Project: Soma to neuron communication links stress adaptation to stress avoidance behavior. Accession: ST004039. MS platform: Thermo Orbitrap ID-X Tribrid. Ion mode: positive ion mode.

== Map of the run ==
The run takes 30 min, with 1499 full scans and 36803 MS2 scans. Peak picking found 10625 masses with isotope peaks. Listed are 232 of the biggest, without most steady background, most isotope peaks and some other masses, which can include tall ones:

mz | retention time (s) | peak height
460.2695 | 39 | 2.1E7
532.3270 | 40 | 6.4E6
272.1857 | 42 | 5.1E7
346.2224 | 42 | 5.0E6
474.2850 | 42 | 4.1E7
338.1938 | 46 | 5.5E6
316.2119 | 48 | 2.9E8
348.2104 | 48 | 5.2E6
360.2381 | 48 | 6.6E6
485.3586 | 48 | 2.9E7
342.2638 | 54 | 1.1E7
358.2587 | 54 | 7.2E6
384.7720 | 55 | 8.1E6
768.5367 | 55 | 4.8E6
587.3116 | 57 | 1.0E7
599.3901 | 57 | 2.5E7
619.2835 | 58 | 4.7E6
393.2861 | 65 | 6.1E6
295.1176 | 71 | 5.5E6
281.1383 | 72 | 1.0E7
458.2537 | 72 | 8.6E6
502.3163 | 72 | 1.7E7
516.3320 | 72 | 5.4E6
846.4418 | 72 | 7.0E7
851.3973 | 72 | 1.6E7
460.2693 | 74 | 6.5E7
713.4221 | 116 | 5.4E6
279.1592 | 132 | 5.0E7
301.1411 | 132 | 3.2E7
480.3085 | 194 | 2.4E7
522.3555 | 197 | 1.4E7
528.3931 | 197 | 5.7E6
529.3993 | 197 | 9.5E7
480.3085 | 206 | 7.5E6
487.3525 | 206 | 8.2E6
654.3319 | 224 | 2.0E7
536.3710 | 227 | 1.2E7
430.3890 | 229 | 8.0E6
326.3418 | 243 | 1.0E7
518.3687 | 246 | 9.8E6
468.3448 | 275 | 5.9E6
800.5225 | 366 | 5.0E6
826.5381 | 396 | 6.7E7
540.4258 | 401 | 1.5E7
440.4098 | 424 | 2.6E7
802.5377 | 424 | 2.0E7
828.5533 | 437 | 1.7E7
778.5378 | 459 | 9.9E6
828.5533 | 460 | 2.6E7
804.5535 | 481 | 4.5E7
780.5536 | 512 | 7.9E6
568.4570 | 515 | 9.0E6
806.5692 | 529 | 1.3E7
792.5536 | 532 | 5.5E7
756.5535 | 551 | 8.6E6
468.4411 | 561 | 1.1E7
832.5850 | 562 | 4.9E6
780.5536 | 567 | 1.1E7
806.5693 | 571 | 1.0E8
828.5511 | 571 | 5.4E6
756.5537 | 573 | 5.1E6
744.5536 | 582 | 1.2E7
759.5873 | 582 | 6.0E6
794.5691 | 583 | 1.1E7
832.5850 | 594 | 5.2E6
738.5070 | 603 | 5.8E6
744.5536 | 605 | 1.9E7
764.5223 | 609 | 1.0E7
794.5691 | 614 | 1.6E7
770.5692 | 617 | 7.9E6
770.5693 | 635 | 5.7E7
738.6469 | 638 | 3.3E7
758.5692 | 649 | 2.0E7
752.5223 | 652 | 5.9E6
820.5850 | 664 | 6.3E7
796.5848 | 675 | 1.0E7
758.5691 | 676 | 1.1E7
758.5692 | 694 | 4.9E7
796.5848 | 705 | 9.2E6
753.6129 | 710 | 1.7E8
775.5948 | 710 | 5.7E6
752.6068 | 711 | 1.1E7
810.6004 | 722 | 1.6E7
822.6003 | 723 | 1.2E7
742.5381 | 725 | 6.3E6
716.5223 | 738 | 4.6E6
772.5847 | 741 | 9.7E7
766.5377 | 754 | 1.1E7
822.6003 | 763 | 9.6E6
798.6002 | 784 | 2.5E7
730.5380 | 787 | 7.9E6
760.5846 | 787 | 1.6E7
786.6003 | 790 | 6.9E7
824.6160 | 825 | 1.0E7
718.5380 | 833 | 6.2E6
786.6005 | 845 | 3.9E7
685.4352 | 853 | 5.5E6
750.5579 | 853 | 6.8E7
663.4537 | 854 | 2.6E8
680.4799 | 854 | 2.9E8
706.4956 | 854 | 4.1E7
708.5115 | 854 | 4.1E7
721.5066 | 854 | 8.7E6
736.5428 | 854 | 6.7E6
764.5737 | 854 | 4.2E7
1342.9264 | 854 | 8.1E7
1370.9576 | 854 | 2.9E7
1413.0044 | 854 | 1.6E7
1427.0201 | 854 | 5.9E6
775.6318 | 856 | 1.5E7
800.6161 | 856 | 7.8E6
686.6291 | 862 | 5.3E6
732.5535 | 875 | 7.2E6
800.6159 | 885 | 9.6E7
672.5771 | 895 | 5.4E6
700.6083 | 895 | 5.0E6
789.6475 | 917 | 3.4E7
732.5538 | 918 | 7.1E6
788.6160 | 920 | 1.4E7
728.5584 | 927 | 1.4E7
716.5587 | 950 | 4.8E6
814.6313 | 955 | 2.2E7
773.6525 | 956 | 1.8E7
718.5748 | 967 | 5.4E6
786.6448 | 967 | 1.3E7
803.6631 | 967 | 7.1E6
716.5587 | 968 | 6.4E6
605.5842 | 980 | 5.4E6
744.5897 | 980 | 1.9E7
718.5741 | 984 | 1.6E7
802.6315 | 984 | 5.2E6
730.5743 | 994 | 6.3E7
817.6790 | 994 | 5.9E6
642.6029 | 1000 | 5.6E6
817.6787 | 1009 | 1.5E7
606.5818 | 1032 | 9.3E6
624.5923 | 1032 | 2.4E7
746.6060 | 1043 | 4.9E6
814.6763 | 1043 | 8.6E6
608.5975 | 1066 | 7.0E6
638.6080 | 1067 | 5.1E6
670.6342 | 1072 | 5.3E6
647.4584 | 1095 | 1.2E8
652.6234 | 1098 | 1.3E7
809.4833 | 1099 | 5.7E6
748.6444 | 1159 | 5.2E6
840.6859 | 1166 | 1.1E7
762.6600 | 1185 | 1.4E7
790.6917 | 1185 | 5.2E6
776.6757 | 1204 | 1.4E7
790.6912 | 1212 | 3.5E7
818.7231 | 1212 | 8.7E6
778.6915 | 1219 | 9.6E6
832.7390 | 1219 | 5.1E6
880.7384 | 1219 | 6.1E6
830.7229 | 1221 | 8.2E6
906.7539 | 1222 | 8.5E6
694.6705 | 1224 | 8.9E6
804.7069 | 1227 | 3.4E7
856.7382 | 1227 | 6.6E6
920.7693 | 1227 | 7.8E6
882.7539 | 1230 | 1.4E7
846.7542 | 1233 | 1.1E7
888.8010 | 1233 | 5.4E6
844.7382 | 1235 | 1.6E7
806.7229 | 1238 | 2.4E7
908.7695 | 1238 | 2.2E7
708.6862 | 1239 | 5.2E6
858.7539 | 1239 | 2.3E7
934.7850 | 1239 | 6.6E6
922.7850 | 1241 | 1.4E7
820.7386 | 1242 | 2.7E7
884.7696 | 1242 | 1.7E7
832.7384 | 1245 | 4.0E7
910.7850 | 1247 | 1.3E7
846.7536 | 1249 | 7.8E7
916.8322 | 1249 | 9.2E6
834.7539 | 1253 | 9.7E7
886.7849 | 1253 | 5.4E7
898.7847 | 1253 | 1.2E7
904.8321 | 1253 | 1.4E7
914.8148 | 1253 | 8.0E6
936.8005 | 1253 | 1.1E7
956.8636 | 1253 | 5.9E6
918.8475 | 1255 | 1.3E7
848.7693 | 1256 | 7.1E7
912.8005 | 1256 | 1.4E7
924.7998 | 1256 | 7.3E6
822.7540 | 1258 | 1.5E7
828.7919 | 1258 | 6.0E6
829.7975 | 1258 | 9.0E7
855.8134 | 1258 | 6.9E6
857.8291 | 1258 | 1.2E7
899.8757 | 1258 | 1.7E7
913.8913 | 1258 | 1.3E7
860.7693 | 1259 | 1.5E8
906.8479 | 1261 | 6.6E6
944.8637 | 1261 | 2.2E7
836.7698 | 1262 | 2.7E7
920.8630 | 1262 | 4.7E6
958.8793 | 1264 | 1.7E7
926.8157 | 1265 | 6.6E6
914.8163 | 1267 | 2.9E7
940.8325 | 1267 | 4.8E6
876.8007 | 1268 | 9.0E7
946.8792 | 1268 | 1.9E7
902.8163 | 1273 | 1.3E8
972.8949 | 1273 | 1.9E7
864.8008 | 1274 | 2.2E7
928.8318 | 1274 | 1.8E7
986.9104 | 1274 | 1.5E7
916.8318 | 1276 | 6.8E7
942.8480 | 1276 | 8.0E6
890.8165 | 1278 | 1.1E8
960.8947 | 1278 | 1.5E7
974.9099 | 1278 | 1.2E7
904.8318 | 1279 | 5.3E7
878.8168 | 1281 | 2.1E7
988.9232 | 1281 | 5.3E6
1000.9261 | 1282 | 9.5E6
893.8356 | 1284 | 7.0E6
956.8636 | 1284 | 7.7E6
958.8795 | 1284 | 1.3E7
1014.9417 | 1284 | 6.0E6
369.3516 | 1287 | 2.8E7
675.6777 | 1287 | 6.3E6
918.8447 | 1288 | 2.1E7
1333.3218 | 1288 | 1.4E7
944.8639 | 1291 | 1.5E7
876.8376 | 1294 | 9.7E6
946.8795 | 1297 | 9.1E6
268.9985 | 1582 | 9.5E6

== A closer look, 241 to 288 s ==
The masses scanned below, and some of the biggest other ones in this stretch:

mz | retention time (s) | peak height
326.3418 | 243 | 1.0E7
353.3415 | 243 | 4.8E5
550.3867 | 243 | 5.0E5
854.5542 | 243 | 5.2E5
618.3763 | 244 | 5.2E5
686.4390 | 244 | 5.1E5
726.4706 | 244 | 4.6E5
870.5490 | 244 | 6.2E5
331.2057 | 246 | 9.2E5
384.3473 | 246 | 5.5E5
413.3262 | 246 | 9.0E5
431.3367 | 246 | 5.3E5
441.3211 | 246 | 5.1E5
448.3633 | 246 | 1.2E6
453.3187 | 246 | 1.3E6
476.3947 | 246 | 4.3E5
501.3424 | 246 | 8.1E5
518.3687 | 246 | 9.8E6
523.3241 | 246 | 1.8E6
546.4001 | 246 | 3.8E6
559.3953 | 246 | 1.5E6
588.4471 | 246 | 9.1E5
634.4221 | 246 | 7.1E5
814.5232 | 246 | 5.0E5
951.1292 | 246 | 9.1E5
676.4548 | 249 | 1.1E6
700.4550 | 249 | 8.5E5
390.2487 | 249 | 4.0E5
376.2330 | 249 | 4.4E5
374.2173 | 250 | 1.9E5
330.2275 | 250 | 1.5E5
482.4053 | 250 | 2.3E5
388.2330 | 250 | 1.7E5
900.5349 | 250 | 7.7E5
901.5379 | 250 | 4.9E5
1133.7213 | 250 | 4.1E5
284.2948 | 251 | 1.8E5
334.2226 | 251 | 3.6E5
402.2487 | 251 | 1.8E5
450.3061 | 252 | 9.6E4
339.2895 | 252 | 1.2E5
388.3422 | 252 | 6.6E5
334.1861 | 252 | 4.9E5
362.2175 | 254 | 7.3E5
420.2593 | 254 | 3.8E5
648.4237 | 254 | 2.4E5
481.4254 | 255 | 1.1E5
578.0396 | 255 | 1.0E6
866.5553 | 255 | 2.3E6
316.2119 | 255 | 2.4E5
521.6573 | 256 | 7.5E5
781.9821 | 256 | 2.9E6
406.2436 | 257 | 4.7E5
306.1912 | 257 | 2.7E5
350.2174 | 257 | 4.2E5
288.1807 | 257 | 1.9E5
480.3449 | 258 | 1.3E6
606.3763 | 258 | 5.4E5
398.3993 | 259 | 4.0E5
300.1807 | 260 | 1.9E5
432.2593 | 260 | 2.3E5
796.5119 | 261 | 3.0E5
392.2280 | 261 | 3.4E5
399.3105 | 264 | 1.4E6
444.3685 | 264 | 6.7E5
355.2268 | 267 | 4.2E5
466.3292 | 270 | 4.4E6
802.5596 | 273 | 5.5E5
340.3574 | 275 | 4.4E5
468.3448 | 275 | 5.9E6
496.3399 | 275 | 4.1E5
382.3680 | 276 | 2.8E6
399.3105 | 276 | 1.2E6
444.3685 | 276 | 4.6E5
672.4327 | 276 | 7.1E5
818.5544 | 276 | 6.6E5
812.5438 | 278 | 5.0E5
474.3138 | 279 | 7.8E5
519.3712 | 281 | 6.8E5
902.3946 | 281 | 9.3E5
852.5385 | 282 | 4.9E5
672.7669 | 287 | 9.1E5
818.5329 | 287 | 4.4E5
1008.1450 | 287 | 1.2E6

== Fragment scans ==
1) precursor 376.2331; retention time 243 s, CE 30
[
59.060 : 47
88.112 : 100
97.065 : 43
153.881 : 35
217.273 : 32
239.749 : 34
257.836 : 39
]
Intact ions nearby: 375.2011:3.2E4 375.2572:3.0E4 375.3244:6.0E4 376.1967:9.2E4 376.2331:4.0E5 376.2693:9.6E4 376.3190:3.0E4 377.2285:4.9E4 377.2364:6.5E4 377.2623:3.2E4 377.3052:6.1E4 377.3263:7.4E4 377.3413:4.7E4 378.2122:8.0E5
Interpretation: Ion formula probably C18H34NO7+. A better scan would help confirm this. Much of the strong signal is not assigned to this ion.

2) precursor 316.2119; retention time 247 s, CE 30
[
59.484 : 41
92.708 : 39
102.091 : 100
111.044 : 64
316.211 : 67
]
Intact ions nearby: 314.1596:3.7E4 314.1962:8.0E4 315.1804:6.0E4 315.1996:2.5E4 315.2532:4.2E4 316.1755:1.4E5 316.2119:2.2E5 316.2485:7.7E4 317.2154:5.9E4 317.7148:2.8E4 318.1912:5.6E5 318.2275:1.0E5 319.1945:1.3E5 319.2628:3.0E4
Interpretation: Ion formula probably C16H30NO5+. A better scan would help confirm this.
Peak formulas, by exact mass: m/z 102.091 C5H12NO+; m/z 111.044 C6H7O2+; m/z 316.211 precursor

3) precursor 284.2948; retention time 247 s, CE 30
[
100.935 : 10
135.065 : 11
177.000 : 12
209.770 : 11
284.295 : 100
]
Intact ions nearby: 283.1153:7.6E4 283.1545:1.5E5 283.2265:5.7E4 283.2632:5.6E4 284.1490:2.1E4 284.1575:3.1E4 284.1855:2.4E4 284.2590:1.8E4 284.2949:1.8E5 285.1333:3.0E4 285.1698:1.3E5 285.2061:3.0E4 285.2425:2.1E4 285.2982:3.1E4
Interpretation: Ion formula probably C18H38NO+.

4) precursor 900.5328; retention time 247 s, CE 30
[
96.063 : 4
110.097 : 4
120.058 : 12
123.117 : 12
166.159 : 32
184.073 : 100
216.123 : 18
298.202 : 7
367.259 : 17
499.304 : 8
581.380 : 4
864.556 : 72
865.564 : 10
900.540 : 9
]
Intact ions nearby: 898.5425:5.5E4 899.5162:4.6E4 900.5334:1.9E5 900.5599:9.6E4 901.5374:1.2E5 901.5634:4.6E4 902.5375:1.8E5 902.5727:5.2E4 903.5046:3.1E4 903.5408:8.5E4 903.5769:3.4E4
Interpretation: Losses from the precursor: HCl to 864.556. Small ions: 166.159 C11H20N+, 123.117 C9H15+.

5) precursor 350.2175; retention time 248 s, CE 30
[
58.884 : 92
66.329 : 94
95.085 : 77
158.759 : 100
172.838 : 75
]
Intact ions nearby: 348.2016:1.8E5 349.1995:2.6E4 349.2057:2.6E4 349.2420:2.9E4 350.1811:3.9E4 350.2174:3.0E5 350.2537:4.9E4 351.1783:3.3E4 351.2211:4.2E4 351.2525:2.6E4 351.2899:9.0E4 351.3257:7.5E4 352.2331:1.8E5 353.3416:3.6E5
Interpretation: Ion formula probably C16H32NO7+. This ion alone may not settle the call. Much of the strong signal is not assigned to this ion.

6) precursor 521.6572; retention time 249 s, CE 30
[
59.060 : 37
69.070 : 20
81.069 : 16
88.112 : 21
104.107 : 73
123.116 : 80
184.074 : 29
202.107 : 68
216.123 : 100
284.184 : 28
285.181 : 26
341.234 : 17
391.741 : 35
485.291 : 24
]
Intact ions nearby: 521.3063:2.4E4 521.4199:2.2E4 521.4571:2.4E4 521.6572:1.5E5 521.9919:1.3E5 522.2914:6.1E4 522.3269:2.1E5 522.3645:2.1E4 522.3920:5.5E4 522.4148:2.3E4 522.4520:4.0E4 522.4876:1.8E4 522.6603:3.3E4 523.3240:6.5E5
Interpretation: Small ions: 123.116 C9H15+, 104.107 C5H14NO+, 88.112 C5H14N+, 81.069 C6H9+, 69.070 C5H9+, 59.060 C2H7N2+. The spectrum may be mixed.

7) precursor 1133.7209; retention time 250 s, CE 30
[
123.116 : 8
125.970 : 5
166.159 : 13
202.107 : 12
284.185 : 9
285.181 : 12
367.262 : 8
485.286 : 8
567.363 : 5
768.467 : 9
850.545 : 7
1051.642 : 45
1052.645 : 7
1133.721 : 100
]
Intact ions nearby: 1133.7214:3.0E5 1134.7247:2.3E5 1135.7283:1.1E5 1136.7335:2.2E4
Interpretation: Small ions: 166.159 C11H20N+, 123.116 C9H15+.

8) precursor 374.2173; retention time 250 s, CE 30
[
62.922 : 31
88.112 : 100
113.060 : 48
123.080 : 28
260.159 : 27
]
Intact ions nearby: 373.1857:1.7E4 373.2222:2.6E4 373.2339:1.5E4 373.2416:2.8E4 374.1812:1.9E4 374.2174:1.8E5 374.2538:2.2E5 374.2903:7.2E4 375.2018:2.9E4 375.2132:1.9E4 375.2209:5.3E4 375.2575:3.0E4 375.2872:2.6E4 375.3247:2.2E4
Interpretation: Ion formula probably C18H32NO7+. This ion alone may not settle the call. The spectrum may be mixed.
Peak formulas, by exact mass: m/z 88.112 C5H14N+; m/z 113.060 C6H9O2+; m/z 123.080 C8H11O+

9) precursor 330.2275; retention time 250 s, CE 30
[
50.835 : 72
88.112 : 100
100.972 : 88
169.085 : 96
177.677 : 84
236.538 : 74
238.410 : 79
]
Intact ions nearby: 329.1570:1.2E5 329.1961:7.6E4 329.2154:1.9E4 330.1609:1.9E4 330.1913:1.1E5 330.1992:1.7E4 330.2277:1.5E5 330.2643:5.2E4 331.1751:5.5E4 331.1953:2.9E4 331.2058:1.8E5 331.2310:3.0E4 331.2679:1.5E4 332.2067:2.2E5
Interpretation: Ion formula probably C17H32NO5+. Much of the strong signal is not assigned to this ion. The spectrum may be mixed.

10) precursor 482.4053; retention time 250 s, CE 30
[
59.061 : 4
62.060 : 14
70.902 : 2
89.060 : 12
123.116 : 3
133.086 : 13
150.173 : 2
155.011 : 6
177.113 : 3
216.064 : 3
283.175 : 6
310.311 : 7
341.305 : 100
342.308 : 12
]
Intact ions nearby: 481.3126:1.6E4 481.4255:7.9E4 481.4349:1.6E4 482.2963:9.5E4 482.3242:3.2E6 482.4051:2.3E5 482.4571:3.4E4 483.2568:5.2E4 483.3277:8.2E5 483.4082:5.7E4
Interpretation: Composition C25H56NO7+; not identified further. A better scan would help confirm this. Much of the strong signal is not assigned to this ion. The spectrum may be mixed.

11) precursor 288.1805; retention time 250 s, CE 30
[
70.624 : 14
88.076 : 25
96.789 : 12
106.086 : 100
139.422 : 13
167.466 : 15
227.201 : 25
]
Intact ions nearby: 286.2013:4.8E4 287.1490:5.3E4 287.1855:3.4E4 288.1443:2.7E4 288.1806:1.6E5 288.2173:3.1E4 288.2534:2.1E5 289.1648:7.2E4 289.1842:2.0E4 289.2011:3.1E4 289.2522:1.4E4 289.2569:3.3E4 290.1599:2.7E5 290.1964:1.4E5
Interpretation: Ion formula probably C14H26NO5+. A better scan would help confirm this. The spectrum may be mixed.
Peak formulas, by exact mass: m/z 88.076 C4H10NO+; m/z 106.086 C4H12NO2+

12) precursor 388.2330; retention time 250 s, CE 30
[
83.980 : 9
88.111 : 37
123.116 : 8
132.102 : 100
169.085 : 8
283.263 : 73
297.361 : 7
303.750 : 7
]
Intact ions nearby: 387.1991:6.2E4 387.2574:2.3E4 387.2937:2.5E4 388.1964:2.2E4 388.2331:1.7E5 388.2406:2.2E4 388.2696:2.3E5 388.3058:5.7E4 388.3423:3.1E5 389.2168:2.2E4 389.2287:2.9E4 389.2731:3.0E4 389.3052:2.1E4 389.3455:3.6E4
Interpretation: Ion formula probably C19H34NO7+. This ion alone may not settle the call. The spectrum may be mixed.
Peak formulas, by exact mass: m/z 88.111 C5H14N+; m/z 123.116 C9H15+; m/z 132.102 C6H14NO2+; m/z 169.085 C9H13O3+

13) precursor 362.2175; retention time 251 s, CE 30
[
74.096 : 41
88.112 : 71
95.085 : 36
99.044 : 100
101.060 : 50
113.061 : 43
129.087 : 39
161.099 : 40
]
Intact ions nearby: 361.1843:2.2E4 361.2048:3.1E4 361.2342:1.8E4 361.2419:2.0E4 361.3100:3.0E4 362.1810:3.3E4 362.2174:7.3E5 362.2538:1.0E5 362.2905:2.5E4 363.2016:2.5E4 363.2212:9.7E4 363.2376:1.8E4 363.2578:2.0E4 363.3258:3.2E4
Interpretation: Ion formula probably C17H32NO7+. A better scan would help confirm this.
Peak formulas, by exact mass: m/z 74.096 C4H12N+; m/z 88.112 C5H14N+; m/z 95.085 C7H11+; m/z 99.044 C5H7O2+; m/z 101.060 C5H9O2+; m/z 113.061 C6H9O2+

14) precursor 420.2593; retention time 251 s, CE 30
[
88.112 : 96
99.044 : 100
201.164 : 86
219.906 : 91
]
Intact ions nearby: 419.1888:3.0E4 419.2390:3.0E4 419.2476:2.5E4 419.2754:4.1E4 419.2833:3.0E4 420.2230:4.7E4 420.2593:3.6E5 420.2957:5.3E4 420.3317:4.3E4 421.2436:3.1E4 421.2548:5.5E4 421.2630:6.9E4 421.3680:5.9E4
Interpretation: Ion formula probably C20H38NO8+. A better scan would help confirm this.
Peak formulas, by exact mass: m/z 88.112 C5H14N+; m/z 99.044 C5H7O2+; m/z 201.164 C15H21+

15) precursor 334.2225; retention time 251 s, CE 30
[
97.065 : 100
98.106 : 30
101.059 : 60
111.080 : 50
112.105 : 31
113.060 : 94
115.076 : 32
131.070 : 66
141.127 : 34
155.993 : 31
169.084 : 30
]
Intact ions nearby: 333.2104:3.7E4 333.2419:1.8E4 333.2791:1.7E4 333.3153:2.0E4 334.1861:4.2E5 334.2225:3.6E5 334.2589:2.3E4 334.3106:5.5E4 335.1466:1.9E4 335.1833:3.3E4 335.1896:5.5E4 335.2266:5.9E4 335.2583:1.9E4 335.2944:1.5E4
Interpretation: C16H32NO6+; most likely C16H28O6 as [M+NH4]+. No structure assigned. The spectrum may be mixed.
Peak formulas, by exact mass: m/z 97.065 C6H9O+; m/z 101.059 C5H9O2+; m/z 111.080 C7H11O+; m/z 113.060 C6H9O2+; m/z 115.076 C6H11O2+; m/z 131.070 C6H11O3+; m/z 141.127 C9H17O+

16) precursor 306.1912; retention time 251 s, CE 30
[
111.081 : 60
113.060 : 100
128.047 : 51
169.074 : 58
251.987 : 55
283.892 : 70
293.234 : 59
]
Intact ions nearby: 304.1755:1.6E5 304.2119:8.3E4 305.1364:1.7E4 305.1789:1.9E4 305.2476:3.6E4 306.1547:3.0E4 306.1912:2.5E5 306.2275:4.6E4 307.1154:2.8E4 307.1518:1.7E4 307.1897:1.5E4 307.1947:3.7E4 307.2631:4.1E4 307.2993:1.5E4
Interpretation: Ion formula probably C14H28NO6+. A better scan would help confirm this. Much of the strong signal is not assigned to this ion.

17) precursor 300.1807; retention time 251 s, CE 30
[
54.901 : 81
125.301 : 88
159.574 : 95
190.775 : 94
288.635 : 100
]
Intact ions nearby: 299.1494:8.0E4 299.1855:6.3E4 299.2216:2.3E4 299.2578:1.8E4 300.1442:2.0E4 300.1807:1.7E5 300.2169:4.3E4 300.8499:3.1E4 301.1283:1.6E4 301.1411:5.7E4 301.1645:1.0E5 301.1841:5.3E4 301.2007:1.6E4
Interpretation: Ion formula probably C15H26NO5+. A better scan would help confirm this. Much of the strong signal is not assigned to this ion.

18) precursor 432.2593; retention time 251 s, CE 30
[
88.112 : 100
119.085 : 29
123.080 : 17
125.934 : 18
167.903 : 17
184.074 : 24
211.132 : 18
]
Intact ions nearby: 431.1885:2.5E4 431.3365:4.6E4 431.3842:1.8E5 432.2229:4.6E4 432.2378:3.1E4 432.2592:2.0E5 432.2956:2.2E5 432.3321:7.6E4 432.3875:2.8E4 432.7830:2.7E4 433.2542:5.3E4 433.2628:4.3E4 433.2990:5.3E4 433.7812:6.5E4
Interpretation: Small ions: 123.080 C8H11O+, 119.085 C9H11+, 88.112 C5H14N+. The spectrum may be mixed.

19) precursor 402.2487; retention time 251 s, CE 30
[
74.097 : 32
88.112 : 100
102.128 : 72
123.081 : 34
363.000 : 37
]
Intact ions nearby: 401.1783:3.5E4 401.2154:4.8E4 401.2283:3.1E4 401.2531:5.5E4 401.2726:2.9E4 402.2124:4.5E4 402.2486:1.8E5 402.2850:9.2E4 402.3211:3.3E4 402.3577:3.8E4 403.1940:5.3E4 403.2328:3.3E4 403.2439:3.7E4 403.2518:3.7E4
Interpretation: Ion formula probably C20H36NO7+. A better scan would help confirm this. The spectrum may be mixed.
Peak formulas, by exact mass: m/z 74.097 C4H12N+; m/z 88.112 C5H14N+; m/z 102.128 C6H16N+

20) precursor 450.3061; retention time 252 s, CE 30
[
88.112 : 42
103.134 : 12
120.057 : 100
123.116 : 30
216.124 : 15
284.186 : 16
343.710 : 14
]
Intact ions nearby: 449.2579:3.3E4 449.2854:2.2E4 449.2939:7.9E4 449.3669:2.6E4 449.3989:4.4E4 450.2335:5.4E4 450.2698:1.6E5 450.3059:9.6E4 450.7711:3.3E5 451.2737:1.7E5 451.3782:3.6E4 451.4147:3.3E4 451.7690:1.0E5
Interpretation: Small ions: 123.116 C9H15+, 88.112 C5H14N+. The spectrum may be mixed.

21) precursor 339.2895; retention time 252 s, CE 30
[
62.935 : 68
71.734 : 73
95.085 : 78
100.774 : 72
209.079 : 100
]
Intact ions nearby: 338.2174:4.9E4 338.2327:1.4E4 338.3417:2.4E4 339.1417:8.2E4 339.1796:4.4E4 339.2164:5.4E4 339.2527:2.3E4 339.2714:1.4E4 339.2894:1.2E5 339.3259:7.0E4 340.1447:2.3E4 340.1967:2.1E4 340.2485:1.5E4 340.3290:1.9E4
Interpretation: Ion formula probably C21H39O3+. A better scan would help confirm this. Much of the strong signal is not assigned to this ion. The spectrum may be mixed.

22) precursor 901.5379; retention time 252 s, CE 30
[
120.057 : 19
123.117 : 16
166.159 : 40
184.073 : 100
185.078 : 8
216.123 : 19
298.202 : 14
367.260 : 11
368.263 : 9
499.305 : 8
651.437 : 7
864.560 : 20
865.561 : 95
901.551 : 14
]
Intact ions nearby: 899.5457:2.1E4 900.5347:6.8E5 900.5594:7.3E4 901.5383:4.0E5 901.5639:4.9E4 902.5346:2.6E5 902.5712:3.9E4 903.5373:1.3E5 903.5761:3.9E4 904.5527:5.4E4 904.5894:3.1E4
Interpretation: Losses from the precursor: HCl to 865.561. Small ions: 166.159 C11H20N+, 123.117 C9H15+.

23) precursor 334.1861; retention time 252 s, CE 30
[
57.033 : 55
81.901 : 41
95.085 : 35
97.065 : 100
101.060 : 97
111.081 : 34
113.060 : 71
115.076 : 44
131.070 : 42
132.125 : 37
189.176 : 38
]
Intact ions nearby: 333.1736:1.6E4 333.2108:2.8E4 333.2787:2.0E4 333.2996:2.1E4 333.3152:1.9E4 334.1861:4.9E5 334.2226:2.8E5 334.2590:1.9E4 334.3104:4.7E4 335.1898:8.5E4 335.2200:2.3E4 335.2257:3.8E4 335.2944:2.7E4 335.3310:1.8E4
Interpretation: C15H28NO7+; most likely C15H24O7 as [M+NH4]+. No structure assigned.
Peak formulas, by exact mass: m/z 57.033 C3H5O+; m/z 95.085 C7H11+; m/z 97.065 C6H9O+; m/z 101.060 C5H9O2+; m/z 111.081 C7H11O+; m/z 113.060 C6H9O2+; m/z 115.076 C6H11O2+; m/z 131.070 C6H11O3+

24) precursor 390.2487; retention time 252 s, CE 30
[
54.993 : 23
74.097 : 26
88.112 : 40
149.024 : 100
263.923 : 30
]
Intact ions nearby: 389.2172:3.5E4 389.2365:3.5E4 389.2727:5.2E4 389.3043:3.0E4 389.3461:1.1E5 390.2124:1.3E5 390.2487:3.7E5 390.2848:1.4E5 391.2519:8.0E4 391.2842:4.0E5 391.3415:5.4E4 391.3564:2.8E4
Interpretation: Ion formula probably C19H36NO7+. A better scan would help confirm this.
Peak formulas, by exact mass: m/z 74.097 C4H12N+; m/z 88.112 C5H14N+; m/z 149.024 C8H5O3+

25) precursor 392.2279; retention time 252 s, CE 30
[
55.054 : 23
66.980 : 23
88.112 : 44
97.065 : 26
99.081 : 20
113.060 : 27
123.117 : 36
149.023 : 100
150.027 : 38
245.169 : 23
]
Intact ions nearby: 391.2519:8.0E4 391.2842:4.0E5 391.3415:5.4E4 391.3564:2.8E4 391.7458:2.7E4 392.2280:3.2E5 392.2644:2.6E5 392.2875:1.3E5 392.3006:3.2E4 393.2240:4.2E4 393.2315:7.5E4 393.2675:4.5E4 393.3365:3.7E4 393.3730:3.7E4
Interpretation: Ion formula probably C18H34NO8+. A better scan would help confirm this. The spectrum may be mixed.
Peak formulas, by exact mass: m/z 55.054 C4H7+; m/z 88.112 C5H14N+; m/z 97.065 C6H9O+; m/z 113.060 C6H9O2+; m/z 123.117 C9H15+; m/z 149.023 C8H5O3+

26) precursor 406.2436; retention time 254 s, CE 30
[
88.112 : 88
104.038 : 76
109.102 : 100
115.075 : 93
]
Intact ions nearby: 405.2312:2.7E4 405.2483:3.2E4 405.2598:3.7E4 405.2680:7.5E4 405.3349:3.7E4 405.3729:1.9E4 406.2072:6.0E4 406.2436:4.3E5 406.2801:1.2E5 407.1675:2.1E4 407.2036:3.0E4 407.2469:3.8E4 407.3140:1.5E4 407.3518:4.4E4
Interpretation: Ion formula probably C19H36NO8+. A better scan would help confirm this.
Peak formulas, by exact mass: m/z 109.102 C8H13+; m/z 115.075 C6H11O2+

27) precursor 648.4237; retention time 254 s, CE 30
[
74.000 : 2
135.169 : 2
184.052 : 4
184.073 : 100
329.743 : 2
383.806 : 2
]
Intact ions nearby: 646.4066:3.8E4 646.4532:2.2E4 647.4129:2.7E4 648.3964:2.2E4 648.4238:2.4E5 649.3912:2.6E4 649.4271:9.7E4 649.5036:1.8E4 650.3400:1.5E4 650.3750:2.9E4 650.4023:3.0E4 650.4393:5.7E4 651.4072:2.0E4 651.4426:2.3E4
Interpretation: Ion formula probably C33H63NO9P+.
Peak formulas, by exact mass: m/z 184.073 C5H15NO4P+

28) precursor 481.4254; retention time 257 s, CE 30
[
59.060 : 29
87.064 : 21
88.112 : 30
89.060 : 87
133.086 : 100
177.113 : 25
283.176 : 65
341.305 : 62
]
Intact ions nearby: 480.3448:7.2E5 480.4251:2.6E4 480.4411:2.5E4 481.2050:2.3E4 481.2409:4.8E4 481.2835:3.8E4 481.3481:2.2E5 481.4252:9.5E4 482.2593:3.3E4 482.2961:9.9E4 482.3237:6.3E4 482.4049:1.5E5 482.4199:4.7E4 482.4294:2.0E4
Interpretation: Ion formula probably C30H57O4+. Possibly formed in the source. The spectrum may be mixed.
Peak formulas, by exact mass: m/z 341.305 C21H41O3+

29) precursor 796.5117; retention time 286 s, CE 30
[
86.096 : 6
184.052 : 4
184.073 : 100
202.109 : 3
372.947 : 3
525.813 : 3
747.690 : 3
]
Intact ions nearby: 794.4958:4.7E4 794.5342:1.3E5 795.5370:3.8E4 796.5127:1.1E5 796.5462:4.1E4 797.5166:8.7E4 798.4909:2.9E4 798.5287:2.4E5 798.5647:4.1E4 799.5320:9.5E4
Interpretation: Likely the lipid PS 37:5 (C43H74NO10P, [M+H]+).
Peak formulas, by exact mass: m/z 86.096 C5H12N+; m/z 184.073 C5H15NO4P+

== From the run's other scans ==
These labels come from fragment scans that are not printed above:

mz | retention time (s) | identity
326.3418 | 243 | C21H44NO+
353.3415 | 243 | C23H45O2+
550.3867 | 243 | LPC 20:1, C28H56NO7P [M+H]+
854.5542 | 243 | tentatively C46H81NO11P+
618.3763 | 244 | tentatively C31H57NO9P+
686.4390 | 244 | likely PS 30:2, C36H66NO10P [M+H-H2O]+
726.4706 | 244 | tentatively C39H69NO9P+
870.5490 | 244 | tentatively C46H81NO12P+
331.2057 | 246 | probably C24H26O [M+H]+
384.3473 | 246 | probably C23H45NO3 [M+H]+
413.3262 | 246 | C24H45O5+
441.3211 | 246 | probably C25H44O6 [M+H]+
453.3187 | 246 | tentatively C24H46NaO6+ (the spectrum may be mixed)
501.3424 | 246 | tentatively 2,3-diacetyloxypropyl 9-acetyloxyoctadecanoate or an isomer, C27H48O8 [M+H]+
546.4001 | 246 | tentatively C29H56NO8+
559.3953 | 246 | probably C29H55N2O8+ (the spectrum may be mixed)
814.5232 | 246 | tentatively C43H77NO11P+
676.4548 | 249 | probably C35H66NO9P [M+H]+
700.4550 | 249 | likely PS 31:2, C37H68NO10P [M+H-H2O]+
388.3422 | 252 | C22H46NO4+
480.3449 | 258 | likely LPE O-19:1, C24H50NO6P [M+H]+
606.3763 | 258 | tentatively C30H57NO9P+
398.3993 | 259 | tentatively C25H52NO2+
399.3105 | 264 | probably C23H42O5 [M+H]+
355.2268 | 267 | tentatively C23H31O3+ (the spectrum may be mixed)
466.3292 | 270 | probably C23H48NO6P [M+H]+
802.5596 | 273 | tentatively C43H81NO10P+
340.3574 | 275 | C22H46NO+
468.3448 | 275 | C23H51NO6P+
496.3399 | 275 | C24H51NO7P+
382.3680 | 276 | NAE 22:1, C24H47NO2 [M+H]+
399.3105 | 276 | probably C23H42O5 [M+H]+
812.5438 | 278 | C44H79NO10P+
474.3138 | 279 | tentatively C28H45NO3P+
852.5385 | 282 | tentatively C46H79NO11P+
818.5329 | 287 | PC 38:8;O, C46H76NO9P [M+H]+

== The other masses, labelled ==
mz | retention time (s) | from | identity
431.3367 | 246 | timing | probably [M+H]+ of the molecule that gives 453.3187 (tentatively C24H46O6)
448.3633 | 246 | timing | probably [M+NH4]+ of the molecule that gives 453.3187 (tentatively C24H46O6)
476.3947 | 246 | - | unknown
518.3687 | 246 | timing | probably [M+NH4]+ of the molecule that gives 501.3424 (C27H48O8)
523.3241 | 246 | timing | probably [M+Na]+ of the molecule that gives 501.3424 (C27H48O8)
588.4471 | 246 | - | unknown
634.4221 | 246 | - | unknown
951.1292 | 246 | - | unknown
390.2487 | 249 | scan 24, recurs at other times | tentatively C19H36NO7+ (perhaps background, or a peak's tail)
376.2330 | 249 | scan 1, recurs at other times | tentatively C18H34NO7+ (the spectrum may be mixed) (perhaps background, or a peak's tail)
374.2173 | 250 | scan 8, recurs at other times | tentatively C18H32NO7+ (the spectrum may be mixed) (perhaps background, or a peak's tail)
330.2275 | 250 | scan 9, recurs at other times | tentatively C17H32NO5+ (the spectrum may be mixed) (perhaps background, or a peak's tail)
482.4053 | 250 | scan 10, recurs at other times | probably C25H56NO7+ (the spectrum may be mixed) (perhaps background, or a peak's tail)
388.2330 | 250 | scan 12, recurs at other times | tentatively C19H34NO7+ (the spectrum may be mixed) (perhaps background, or a peak's tail)
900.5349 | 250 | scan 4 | unknown
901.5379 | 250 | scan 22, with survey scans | probably an isotope peak of 900.5349
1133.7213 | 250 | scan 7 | unknown
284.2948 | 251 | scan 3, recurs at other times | tentatively C18H38NO+ (perhaps background, or a peak's tail)
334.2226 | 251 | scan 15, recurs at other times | probably C16H28O6 [M+NH4]+ (the spectrum may be mixed) (perhaps background, or a peak's tail)
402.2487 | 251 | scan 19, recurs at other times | tentatively C20H36NO7+ (the spectrum may be mixed) (perhaps background, or a peak's tail)
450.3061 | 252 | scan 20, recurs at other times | unknown (perhaps background, or a peak's tail)
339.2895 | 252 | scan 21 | tentatively C21H39O3+ (the spectrum may be mixed)
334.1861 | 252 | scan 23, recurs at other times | probably C15H24O7 [M+NH4]+ (perhaps background, or a peak's tail)
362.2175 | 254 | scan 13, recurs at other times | tentatively C17H32NO7+ (perhaps background, or a peak's tail)
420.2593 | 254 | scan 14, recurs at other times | tentatively C20H38NO8+ (perhaps background, or a peak's tail)
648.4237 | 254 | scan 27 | tentatively C33H63NO9P+
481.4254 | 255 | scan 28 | tentatively C30H57O4+ (the spectrum may be mixed)
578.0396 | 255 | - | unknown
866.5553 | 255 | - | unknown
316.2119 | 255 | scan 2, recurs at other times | tentatively C16H30NO5+ (perhaps background, or a peak's tail)
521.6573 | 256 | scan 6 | unknown
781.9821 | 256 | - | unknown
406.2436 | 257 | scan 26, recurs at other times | tentatively C19H36NO8+ (perhaps background, or a peak's tail)
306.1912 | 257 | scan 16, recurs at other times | tentatively C14H28NO6+ (the spectrum may be mixed) (perhaps background, or a peak's tail)
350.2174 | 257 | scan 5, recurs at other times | tentatively C16H32NO7+ (the spectrum may be mixed) (perhaps background, or a peak's tail)
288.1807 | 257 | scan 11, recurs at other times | tentatively C14H26NO5+ (the spectrum may be mixed) (perhaps background, or a peak's tail)
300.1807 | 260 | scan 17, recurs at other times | tentatively C15H26NO5+ (the spectrum may be mixed) (perhaps background, or a peak's tail)
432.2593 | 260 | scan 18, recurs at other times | unknown (perhaps background, or a peak's tail)
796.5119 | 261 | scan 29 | likely PS 37:5, C43H74NO10P [M+H]+
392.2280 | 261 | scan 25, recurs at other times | tentatively C18H34NO8+ (the spectrum may be mixed) (perhaps background, or a peak's tail)
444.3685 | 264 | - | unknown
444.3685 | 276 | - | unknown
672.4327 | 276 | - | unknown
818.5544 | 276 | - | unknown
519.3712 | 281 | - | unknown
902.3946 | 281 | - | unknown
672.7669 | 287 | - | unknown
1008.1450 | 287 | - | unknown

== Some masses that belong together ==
- At 246 s, 3 masses probably come from one molecule, tentatively 2,3-diacetyloxypropyl 9-acetyloxyoctadecanoate or an isomer (C27H48O8): 501.3424 [M+H]+, 523.3241 [M+Na]+ and 518.3687 [M+NH4]+.
- At 246 s, 3 masses probably come from one molecule, C24H46O6: 453.3187 [M+Na]+, 431.3367 [M+H]+ and 448.3633 [M+NH4]+.